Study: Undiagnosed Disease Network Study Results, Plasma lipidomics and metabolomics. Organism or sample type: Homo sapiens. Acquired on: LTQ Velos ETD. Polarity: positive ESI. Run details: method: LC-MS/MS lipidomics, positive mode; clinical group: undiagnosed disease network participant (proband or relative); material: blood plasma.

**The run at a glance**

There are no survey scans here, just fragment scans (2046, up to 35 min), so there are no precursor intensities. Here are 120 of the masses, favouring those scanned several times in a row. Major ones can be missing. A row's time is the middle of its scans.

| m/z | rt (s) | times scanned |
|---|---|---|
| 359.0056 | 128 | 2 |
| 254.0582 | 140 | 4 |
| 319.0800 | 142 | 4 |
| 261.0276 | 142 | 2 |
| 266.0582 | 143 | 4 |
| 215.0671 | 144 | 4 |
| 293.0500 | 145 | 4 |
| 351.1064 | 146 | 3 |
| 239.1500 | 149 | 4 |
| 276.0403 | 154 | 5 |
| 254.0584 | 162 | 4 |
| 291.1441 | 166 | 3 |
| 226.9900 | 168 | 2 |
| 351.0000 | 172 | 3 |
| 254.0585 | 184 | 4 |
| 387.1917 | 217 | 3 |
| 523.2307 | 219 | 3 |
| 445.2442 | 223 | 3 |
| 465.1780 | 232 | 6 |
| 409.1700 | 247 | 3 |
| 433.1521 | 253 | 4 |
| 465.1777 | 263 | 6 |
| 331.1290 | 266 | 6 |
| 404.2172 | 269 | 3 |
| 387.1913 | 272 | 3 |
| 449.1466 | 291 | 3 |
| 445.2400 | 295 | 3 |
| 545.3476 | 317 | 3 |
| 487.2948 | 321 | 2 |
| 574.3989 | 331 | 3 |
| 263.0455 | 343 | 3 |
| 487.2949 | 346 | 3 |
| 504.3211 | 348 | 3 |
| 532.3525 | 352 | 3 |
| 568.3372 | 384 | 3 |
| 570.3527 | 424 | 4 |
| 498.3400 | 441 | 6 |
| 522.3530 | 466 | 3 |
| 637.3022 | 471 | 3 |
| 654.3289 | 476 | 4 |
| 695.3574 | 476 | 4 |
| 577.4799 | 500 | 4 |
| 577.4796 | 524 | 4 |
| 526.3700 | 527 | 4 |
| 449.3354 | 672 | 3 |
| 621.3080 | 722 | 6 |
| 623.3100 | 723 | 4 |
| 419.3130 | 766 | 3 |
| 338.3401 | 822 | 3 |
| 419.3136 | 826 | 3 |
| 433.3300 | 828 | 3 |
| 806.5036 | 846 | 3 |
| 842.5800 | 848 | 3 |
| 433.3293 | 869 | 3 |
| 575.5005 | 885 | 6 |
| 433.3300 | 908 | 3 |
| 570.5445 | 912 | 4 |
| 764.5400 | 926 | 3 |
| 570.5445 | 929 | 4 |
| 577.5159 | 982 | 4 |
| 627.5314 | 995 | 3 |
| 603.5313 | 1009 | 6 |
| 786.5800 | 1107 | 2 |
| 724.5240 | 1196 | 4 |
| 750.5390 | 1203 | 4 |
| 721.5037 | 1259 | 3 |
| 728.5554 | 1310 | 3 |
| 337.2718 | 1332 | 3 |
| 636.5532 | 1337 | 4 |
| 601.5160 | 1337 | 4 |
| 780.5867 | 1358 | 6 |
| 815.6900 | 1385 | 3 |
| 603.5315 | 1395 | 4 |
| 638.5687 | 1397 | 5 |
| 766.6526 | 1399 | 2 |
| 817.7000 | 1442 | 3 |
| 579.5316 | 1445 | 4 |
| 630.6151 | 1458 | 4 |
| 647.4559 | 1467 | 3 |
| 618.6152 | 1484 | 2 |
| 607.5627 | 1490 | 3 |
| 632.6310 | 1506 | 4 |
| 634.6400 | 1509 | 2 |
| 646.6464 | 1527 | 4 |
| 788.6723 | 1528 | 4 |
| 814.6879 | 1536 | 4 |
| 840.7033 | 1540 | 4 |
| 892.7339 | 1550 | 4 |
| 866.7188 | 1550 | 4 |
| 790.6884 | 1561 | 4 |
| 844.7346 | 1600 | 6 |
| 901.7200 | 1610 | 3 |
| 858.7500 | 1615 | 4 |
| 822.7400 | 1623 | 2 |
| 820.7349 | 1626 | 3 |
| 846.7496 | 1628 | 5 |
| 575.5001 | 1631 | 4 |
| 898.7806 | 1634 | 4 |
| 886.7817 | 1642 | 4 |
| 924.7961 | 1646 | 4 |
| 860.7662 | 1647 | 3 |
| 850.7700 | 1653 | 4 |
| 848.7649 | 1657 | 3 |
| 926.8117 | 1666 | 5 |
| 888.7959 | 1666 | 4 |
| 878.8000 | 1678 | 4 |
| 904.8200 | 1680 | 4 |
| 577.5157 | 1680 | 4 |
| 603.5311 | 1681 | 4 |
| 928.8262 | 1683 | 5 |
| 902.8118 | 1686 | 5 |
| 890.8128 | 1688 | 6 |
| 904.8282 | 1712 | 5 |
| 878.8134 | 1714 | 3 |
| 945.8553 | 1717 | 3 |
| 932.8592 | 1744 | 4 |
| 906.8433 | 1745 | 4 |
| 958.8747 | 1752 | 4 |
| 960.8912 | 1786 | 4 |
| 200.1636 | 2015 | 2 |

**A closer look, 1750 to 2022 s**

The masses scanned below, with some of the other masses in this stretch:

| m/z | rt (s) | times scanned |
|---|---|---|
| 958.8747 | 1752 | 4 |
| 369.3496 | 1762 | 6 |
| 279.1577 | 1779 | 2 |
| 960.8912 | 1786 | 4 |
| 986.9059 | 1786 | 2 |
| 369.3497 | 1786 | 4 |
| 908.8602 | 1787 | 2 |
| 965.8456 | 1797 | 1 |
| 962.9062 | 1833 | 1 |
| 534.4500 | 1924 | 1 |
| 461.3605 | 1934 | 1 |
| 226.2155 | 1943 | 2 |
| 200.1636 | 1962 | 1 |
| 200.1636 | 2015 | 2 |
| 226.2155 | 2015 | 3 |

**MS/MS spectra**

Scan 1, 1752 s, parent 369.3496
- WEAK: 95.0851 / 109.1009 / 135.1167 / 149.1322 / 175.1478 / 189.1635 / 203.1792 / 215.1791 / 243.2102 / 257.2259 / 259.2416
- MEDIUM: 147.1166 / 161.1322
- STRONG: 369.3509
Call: Ion formula C27H45+; adduct and structure open. (p = 1.00) Class: Steroids and steroid derivatives.

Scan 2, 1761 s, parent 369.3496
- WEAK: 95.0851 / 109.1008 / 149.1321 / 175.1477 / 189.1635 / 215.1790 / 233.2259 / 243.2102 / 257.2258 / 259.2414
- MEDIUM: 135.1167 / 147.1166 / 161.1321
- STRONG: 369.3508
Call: Ion formula C27H45+; adduct and structure open. (p = 1.00) Class: Steroids and steroid derivatives.

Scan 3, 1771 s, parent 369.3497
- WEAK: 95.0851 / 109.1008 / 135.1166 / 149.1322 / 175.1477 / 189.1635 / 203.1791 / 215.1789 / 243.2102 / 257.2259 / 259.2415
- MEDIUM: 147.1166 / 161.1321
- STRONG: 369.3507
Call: Ion formula C27H45+; adduct and structure open. (p = 1.00)

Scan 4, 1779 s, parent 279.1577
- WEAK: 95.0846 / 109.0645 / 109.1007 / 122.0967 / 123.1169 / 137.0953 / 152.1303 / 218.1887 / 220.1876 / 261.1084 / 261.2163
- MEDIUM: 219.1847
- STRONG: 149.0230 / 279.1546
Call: Likely formula C16H22O4 ([M+H]+, ion C16H23O4+). (p = 0.95) Class: Benzene and substituted derivatives.

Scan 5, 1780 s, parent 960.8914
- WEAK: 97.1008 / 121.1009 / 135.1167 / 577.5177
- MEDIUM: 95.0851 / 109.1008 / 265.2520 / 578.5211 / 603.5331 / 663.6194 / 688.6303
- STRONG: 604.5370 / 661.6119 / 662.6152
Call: Lipid: TG 58:2 (C61H114O6, [M+NH4]+).

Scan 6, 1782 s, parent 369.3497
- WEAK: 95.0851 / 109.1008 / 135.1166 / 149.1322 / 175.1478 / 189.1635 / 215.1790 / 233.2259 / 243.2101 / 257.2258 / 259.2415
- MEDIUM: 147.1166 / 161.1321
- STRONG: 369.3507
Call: Ion formula C27H45+; adduct and structure open. (p = 1.00) Class: Steroids and steroid derivatives.

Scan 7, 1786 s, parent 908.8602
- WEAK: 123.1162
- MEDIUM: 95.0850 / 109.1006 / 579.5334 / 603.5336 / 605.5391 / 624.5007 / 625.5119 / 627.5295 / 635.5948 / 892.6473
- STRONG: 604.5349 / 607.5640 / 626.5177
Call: triacylglycerol; TG 54:0; C57H110O6; [M+NH4]+.

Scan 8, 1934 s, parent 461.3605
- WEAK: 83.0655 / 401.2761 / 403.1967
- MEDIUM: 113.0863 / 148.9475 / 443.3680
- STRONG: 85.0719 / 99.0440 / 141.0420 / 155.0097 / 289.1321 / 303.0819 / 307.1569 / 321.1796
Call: Best ion formula, uncertain: C29H49O4+. This scan alone may not settle the call. Much of the strong signal is not assigned to this ion.

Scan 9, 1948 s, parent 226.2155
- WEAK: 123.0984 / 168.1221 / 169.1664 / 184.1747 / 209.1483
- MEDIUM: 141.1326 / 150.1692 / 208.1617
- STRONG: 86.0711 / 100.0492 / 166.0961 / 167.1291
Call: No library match. No confident formula.

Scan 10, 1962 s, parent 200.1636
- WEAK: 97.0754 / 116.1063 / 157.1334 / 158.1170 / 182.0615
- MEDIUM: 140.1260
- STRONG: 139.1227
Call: Best ion formula, uncertain: C11H22NO2+. The call may need more than this one scan.

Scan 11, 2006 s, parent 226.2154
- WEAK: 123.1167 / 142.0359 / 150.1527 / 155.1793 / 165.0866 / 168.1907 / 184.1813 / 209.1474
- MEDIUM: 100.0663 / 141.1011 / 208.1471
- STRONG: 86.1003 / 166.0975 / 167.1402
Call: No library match. No confident formula. Low-mass fragments fit 123.1167 C9H15+.

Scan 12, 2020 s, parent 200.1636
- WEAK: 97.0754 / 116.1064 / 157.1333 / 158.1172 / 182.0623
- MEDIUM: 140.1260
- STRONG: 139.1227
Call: Best ion formula, uncertain: C11H22NO2+. The call may need more than this one scan.

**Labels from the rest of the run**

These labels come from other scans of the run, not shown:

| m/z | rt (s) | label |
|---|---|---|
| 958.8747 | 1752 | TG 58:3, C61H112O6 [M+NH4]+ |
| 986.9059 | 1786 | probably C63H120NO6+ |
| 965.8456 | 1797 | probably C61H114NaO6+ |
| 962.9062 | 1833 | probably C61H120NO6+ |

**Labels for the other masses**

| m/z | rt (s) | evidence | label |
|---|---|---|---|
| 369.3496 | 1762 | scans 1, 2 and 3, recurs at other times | C27H45+ (perhaps background, or a peak's tail) |
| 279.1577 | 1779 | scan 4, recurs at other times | probably C16H22O4 [M+H]+ (perhaps background, or a peak's tail) |
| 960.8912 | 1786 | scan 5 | TG 58:2, C61H114O6 [M+NH4]+ |
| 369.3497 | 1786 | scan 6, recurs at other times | C27H45+ (perhaps background, or a peak's tail) |
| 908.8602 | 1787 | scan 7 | TG 54:0, C57H110O6 [M+NH4]+ |
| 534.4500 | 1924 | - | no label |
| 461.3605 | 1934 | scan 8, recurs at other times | tentatively C29H49O4+ (the spectrum may be mixed) (perhaps background, or a peak's tail) |
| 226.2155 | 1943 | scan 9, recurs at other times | no label (perhaps background, or a peak's tail) |
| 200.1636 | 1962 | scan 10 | tentatively C11H22NO2+ |
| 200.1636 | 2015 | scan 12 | tentatively C11H22NO2+ |
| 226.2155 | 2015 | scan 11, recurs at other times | no label (perhaps background, or a peak's tail) |